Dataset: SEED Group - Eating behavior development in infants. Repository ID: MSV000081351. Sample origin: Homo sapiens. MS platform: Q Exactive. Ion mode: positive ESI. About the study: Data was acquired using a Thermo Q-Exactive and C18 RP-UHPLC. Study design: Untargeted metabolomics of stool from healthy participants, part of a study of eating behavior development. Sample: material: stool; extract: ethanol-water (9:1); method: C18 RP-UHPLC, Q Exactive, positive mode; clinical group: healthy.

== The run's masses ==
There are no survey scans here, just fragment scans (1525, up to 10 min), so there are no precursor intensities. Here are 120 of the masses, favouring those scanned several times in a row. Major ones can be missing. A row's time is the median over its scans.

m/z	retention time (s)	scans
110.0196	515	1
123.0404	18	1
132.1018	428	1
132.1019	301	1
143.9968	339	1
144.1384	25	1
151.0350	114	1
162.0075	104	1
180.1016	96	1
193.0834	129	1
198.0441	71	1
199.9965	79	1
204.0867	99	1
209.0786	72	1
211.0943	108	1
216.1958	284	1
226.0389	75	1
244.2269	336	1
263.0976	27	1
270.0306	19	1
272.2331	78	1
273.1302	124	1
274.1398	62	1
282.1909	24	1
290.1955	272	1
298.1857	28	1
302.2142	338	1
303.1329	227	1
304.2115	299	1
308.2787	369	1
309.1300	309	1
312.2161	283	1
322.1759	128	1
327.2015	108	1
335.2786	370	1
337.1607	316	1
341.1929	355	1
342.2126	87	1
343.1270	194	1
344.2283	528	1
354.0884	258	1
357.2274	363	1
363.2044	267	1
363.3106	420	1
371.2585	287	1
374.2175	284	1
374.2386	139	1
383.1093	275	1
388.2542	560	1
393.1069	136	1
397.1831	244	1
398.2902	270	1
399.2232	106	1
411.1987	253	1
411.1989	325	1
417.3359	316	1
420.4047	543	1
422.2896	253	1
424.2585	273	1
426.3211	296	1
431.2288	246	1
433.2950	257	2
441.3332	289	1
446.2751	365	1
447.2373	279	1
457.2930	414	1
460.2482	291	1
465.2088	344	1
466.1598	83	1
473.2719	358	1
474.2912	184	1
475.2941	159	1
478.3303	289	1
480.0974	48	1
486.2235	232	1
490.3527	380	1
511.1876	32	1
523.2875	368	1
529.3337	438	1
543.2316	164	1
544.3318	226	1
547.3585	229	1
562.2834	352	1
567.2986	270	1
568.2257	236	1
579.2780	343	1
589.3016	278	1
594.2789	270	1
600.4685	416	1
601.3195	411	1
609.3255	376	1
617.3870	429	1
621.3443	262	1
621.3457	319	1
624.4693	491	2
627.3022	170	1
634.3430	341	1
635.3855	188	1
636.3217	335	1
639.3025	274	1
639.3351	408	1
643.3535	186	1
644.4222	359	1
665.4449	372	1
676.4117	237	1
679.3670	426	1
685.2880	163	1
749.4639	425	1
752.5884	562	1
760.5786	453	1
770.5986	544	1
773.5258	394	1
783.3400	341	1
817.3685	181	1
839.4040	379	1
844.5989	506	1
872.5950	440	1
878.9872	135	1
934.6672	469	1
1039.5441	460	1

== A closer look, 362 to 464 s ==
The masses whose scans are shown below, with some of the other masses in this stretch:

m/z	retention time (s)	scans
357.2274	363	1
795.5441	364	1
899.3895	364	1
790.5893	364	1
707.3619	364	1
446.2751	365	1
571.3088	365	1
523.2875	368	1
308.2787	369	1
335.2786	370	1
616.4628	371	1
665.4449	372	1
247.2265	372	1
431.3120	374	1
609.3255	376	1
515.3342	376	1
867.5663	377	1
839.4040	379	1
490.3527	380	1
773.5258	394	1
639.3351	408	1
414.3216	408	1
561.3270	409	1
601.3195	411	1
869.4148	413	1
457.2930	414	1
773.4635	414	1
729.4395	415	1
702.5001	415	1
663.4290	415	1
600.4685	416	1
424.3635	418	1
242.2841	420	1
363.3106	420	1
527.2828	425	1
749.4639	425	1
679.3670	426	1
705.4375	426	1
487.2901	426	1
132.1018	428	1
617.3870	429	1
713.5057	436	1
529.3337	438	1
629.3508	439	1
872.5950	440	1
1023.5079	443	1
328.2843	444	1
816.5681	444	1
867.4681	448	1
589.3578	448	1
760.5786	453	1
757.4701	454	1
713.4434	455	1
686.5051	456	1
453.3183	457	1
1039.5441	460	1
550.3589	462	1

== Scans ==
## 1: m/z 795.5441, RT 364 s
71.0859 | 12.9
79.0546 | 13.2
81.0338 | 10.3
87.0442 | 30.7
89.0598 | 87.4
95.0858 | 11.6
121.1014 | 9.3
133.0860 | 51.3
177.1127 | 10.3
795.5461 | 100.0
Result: [M+Na]+ of C39H80O14, probably CC(O)COC(C)COC(C)COC(C)COC(C)COC(C)COC(C)COC(C)COC(C)COC(C)COC(C)COC(C)COC(C)CO. Another ion of the same compound would help confirm this. Estimated probability 0.72.
Annotated peaks:
- m/z 71.0859 C5H11+
- m/z 79.0546 C6H7+
- m/z 81.0338 C5H5O+
- m/z 87.0442 C4H7O2+
- m/z 89.0598 C4H9O2+ (*COC(C)CO)
- m/z 95.0858 C7H11+
- m/z 177.1127 C8H17O4+
- m/z 795.5461 C39H80NaO14+ (precursor)

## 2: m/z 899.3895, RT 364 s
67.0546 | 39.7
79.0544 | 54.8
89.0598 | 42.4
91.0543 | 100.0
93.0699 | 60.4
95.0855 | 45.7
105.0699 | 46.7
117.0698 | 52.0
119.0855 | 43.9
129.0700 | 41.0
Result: By mass alone: 129.0700 C10H9+, 119.0855 C9H11+, 117.0698 C9H9+, 105.0699 C8H9+, 95.0855 C7H11+, 93.0699 C7H9+, 91.0543 C7H7+, 89.0598 C4H9O2+, 79.0544 C6H7+, 67.0546 C5H7+. Commonly read as 91.0543 (benzyl or tropylium), 89.0598 (polyethylene glycol unit), though other structures fit. No formula scored well. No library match.

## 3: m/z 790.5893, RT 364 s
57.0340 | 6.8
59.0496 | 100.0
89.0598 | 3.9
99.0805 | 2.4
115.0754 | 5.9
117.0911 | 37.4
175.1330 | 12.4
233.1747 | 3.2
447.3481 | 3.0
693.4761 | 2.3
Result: Elutes with scan 1, and the two masses fit one molecule, C39H80O14, as [M+Na]+ there and [M+NH4]+ here. [M+NH4]+ of C39H80O14, probably CC(O)COC(C)COC(C)COC(C)COC(C)COC(C)COC(C)COC(C)COC(C)COC(C)COC(C)COC(C)COC(C)CO. Estimated probability 0.77.
Annotated peaks:
- m/z 57.0340 C3H5O+
- m/z 59.0496 C3H7O+
- m/z 115.0754 C6H11O2+
- m/z 117.0911 C6H13O2+
- m/z 175.1330 C9H19O3+
Structure candidates for C39H80O14 [M+NH4]+, most likely first:
- CC(O)COC(C)COC(C)COC(C)COC(C)COC(C)COC(C)COC(C)COC(C)COC(C)COC(C)COC(C)COC(C)CO, p=0.77
- none of these, p=0.23

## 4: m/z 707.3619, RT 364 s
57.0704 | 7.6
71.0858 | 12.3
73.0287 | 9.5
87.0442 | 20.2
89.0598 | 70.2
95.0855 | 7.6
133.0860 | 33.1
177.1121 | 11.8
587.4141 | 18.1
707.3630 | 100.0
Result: By mass alone: 95.0855 C7H11+, 89.0598 C4H9O2+, 87.0442 C4H7O2+, 73.0287 C3H5O2+, 71.0858 C5H11+, 57.0704 C4H9+. Commonly read as 89.0598 (polyethylene glycol unit), though other structures fit. Tentative formulas, best first: C37H55O13+, score 0.25. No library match.

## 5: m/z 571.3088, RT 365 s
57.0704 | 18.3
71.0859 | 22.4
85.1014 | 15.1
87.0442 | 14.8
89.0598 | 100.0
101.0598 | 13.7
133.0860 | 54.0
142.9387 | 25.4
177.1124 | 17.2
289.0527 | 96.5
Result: By mass alone: 101.0598 C5H9O2+, 89.0598 C4H9O2+, 87.0442 C4H7O2+, 85.1014 C6H13+, 71.0859 C5H11+, 57.0704 C4H9+. Commonly read as 89.0598 (polyethylene glycol unit), though other structures fit. Tentative formulas, best first: C27H48NaO11+, score 0.22. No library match.

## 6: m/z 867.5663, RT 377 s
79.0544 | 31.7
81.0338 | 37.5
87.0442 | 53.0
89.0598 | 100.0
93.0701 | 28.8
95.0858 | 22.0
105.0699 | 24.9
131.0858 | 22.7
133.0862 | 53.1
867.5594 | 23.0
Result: Ion formula probably C44H83O16+. Another ion of the same compound would help confirm this. Estimated probability 0.54.
Annotated peaks:
- m/z 79.0544 C6H7+
- m/z 81.0338 C5H5O+
- m/z 87.0442 C4H7O2+
- m/z 89.0598 C4H9O2+
- m/z 93.0701 C7H9+
- m/z 95.0858 C7H11+
- m/z 105.0699 C8H9+
- m/z 131.0858 C10H11+
- m/z 867.5594 C44H83O16+ (precursor)

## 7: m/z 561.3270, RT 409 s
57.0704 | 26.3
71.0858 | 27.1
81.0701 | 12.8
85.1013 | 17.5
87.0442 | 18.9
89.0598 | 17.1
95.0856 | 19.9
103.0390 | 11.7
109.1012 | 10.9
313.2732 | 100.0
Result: Ion formula probably C28H49O11+. Estimated probability 0.57.
Annotated peaks:
- m/z 57.0704 C4H9+
- m/z 71.0858 C5H11+
- m/z 81.0701 C6H9+
- m/z 85.1013 C6H13+
- m/z 87.0442 C4H7O2+
- m/z 89.0598 C4H9O2+
- m/z 95.0856 C7H11+
- m/z 103.0390 C4H7O3+
- m/z 109.1012 C8H13+
- m/z 313.2732 C19H37O3+

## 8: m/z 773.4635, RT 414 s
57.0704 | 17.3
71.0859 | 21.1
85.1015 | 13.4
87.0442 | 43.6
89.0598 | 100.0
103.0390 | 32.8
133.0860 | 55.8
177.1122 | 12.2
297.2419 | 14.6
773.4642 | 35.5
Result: By mass alone: 103.0390 C4H7O3+, 89.0598 C4H9O2+, 87.0442 C4H7O2+, 85.1015 C6H13+, 71.0859 C5H11+, 57.0704 C4H9+. Commonly read as 89.0598 (polyethylene glycol unit), though other structures fit. No formula scored well. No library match.

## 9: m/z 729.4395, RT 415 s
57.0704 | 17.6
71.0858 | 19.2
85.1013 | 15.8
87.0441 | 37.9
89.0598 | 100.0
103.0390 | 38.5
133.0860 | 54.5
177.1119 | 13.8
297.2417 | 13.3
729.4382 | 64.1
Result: By mass alone: 103.0390 C4H7O3+, 89.0598 C4H9O2+, 87.0441 C4H7O2+, 85.1013 C6H13+, 71.0858 C5H11+, 57.0704 C4H9+. Commonly read as 89.0598 (polyethylene glycol unit), though other structures fit. Tentative formulas, best first: C38H65O13+, score 0.16. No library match.

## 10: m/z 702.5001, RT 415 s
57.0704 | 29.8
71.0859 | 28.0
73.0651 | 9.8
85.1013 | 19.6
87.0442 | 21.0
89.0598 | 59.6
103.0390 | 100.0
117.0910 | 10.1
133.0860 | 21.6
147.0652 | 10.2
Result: Tentatively CCCCCCCCCCCCOCCOCCOCCOCCOCCOCCOCCOCCOCCOCCOCC(=O)O or a related isomer (C34H68O13, [M+NH4]+). Estimated probability 0.54.
Annotated peaks:
- m/z 57.0704 C4H9+
- m/z 71.0859 C5H11+
- m/z 73.0651 C4H9O+
- m/z 85.1013 C6H13+
- m/z 87.0442 C4H7O2+
- m/z 89.0598 C4H9O2+
- m/z 103.0390 C4H7O3+
- m/z 117.0910 C6H13O2+
- m/z 147.0652 C6H11O4+

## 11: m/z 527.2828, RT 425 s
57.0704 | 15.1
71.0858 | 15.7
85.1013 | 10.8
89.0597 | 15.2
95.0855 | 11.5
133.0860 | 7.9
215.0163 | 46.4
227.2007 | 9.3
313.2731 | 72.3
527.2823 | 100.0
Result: By mass alone: 95.0855 C7H11+, 89.0597 C4H9O2+, 85.1013 C6H13+, 71.0858 C5H11+, 57.0704 C4H9+. Commonly read as 89.0597 (polyethylene glycol unit), though other structures fit. Tentative formulas, best first: C25H44NaO10+, score 0.10. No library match.

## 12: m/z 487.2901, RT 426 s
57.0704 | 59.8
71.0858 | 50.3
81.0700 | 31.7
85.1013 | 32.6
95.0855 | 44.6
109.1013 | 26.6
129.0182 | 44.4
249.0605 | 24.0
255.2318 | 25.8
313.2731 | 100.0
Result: Ion formula probably C25H43O9+. Estimated probability 0.57.
Annotated peaks:
- m/z 57.0704 C4H9+
- m/z 71.0858 C5H11+
- m/z 81.0700 C6H9+
- m/z 85.1013 C6H13+
- m/z 95.0855 C7H11+
- m/z 109.1013 C8H13+
- m/z 129.0182 C5H5O4+
- m/z 249.0605 C9H13O8+
- m/z 255.2318 C16H31O2+
- m/z 313.2731 C19H37O3+

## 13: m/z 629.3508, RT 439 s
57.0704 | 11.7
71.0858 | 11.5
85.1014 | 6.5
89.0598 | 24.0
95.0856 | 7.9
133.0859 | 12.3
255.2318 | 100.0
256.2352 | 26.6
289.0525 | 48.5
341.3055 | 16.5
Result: By mass alone: 95.0856 C7H11+, 89.0598 C4H9O2+, 85.1014 C6H13+, 71.0858 C5H11+, 57.0704 C4H9+. Commonly read as 89.0598 (polyethylene glycol unit), though other structures fit. Tentative formulas, best first: C30H54NaO12+, score 0.23. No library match.

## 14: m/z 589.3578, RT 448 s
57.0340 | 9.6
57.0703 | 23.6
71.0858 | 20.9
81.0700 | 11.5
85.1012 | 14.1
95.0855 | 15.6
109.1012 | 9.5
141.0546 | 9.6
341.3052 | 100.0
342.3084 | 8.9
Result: Ion formula probably C30H53O11+. Estimated probability 0.57.
Annotated peaks:
- m/z 57.0340 C3H5O+
- m/z 57.0703 C4H9+
- m/z 71.0858 C5H11+
- m/z 81.0700 C6H9+
- m/z 85.1012 C6H13+
- m/z 95.0855 C7H11+
- m/z 109.1012 C8H13+
- m/z 141.0546 C7H9O3+
- m/z 341.3052 C21H41O3+

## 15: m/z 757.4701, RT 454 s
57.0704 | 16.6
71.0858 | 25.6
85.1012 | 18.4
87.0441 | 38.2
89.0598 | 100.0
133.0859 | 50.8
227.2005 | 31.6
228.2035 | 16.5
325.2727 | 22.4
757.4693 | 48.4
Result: By mass alone: 89.0598 C4H9O2+, 87.0441 C4H7O2+, 85.1012 C6H13+, 71.0858 C5H11+, 57.0704 C4H9+. Commonly read as 89.0598 (polyethylene glycol unit), though other structures fit. Tentative formulas, best first: C40H69O13+, score 0.11. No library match.

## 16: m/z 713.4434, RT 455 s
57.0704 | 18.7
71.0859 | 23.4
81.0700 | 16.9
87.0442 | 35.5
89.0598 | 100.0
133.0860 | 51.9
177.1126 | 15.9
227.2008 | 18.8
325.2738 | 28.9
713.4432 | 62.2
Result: By mass alone: 89.0598 C4H9O2+, 87.0442 C4H7O2+, 81.0700 C6H9+, 71.0859 C5H11+, 57.0704 C4H9+. Commonly read as 89.0598 (polyethylene glycol unit), though other structures fit. Tentative formulas, best first: C33H65N2O14+, score 0.12. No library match.

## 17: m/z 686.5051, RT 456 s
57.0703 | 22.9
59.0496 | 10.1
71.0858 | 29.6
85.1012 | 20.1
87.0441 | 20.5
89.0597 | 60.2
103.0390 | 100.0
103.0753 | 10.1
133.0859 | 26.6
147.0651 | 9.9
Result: Tentatively CCCCCCCCCCCCCCOCCOCCOCCOCCOCCOCCOCCOCCOCCOCC(=O)O or a related isomer (C34H68O12, [M+NH4]+). Estimated probability 0.64.
Annotated peaks:
- m/z 57.0703 C4H9+
- m/z 59.0496 C3H7O+
- m/z 71.0858 C5H11+
- m/z 85.1012 C6H13+
- m/z 87.0441 C4H7O2+
- m/z 89.0597 C4H9O2+
- m/z 103.0390 C4H7O3+
- m/z 103.0753 C5H11O2+
- m/z 147.0651 C6H11O4+

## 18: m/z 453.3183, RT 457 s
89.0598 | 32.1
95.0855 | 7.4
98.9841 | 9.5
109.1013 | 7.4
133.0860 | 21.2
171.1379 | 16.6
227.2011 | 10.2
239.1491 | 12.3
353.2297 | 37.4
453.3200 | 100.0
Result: Ion formula probably C24H46NaO6+. Estimated probability 0.68.
Annotated peaks:
- m/z 95.0855 C7H11+
- m/z 109.1013 C8H13+
- m/z 171.1379 C10H19O2+
- m/z 227.2011 C14H27O2+
- m/z 239.1491 C10H23O6+
- m/z 353.2297 C18H34NaO5+
- m/z 453.3200 C24H46NaO6+ (precursor)
Structure candidates for C24H46O6 [M+Na]+, most likely first:
- Sorbitan stearate, CCCCCCCCCCCCCCCCCC(=O)OCC(O)C1OCC(O)C1O, p=0.35
- none of these, p=0.65

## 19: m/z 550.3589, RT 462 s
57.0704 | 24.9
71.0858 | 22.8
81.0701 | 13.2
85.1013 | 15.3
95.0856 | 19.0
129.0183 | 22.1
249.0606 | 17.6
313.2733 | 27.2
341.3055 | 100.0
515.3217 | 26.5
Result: Ion formula probably C27H52NO10+. Estimated probability 0.61.
Annotated peaks:
- m/z 57.0704 C4H9+
- m/z 71.0858 C5H11+
- m/z 81.0701 C6H9+
- m/z 85.1013 C6H13+
- m/z 95.0856 C7H11+
- m/z 129.0183 C5H5O4+
- m/z 249.0606 C9H13O8+
- m/z 313.2733 C19H37O3+
- m/z 341.3055 C21H41O3+
- m/z 515.3217 C27H47O9+
Structure candidates for C27H48O10 [M+NH4]+, most likely first:
- CCCCCCCCCCCCCCCCCC(=O)OCC(O)COC(=O)CC(O)(CC(=O)O)C(=O)O, p=0.15
- CCCCCCCCCCCCCCCCCC(=O)OCC(CO)OC(=O)CC(O)(CC(=O)O)C(=O)O, p=0.06
- CCCCCCCCCCCCCCCCCC(=O)OCC(CO)OC(=O)C(O)(CC(=O)O)CC(=O)O, p=0.05
- CCCCCCCCCCCCCCCCCC(=O)OC(CO)COC(=O)CC(O)(CC(=O)O)C(=O)O, p=0.03
- none of these, p=0.71

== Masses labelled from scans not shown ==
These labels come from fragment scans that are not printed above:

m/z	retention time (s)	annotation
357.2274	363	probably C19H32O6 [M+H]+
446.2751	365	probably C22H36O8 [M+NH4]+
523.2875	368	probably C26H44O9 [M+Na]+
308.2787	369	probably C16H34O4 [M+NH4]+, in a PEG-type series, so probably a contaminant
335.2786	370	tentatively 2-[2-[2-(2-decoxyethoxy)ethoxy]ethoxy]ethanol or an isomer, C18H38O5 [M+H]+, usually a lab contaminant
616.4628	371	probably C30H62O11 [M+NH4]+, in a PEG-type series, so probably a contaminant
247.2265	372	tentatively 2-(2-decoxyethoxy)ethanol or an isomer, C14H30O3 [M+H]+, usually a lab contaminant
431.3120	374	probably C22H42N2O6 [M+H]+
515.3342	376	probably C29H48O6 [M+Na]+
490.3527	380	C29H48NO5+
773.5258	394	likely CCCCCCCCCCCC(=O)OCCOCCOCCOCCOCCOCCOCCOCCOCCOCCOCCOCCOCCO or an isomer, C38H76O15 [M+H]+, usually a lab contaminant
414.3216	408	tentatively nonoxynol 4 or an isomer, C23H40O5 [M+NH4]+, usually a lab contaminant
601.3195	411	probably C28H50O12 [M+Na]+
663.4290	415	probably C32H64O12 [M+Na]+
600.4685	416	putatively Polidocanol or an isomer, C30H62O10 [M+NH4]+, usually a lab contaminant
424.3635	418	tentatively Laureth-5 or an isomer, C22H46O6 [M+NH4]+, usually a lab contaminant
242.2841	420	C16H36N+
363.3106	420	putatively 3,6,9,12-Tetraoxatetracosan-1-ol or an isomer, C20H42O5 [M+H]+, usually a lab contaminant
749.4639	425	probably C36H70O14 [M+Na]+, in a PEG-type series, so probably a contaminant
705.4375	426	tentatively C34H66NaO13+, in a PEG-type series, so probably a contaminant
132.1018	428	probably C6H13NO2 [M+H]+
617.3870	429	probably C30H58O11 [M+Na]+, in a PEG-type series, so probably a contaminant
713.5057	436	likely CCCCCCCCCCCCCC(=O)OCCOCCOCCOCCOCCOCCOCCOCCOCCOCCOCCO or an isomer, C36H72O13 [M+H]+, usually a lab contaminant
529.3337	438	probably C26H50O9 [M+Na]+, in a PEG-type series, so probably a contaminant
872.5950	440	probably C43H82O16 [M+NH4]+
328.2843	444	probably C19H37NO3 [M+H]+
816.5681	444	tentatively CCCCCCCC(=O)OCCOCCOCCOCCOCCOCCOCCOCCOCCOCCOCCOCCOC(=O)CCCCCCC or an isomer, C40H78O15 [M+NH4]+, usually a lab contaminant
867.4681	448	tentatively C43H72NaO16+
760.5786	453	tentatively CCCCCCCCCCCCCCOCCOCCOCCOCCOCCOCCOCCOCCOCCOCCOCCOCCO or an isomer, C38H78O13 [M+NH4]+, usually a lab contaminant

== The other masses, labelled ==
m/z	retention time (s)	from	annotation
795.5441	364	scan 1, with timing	probably [M+Na]+ of the molecule that gives 790.5893 (C39H80O14), usually a lab contaminant
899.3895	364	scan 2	no label
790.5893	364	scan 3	likely CC(O)COC(C)COC(C)COC(C)COC(C)COC(C)COC(C)COC(C)COC(C)COC(C)COC(C)COC(C)COC(C)CO, C39H80O14 [M+NH4]+, usually a lab contaminant
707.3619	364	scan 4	no label
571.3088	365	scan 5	no label
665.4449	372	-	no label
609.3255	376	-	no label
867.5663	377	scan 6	tentatively C44H83O16+
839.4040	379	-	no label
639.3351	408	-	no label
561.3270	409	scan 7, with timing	probably [M+H-H2O]+ of the molecule that gives 601.3195 (C28H50O12)
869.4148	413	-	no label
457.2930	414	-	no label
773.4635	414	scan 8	no label
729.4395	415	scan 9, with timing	probably [M+2Na-H]+ of the molecule that gives 702.5001 (C34H68O13), usually a lab contaminant
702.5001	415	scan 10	tentatively CCCCCCCCCCCCOCCOCCOCCOCCOCCOCCOCCOCCOCCOCCOCC(=O)O or an isomer, C34H68O13 [M+NH4]+, usually a lab contaminant
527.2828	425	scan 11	no label
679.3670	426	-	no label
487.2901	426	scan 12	tentatively C25H43O9+
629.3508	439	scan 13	no label
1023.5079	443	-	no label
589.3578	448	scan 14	tentatively C30H53O11+
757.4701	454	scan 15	no label
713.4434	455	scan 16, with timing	probably [M+2Na-H]+ of the molecule that gives 686.5051 (C34H68O12), usually a lab contaminant
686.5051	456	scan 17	tentatively CCCCCCCCCCCCCCOCCOCCOCCOCCOCCOCCOCCOCCOCCOCC(=O)O or an isomer, C34H68O12 [M+NH4]+, usually a lab contaminant
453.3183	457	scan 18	tentatively C24H46NaO6+
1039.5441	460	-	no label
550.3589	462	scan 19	tentatively C27H52NO10+

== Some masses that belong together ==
- At 364 s, 2 masses probably come from one molecule, likely CC(O)COC(C)COC(C)COC(C)COC(C)COC(C)COC(C)COC(C)COC(C)COC(C)COC(C)COC(C)COC(C)CO (C39H80O14), usually a lab contaminant: 790.5893 [M+NH4]+ and 795.5441 [M+Na]+.
- At 411 s, 2 masses probably come from one molecule, C28H50O12: 601.3195 [M+Na]+ and 561.3270 [M+H-H2O]+.
- At 415 s, 2 masses probably come from one molecule, tentatively CCCCCCCCCCCCOCCOCCOCCOCCOCCOCCOCCOCCOCCOCCOCC(=O)O or an isomer (C34H68O13), usually a lab contaminant: 702.5001 [M+NH4]+ and 729.4395 [M+2Na-H]+.
- At 456 s, 2 masses probably come from one molecule, tentatively CCCCCCCCCCCCCCOCCOCCOCCOCCOCCOCCOCCOCCOCCOCC(=O)O or an isomer (C34H68O12), usually a lab contaminant: 686.5051 [M+NH4]+ and 713.4434 [M+2Na-H]+.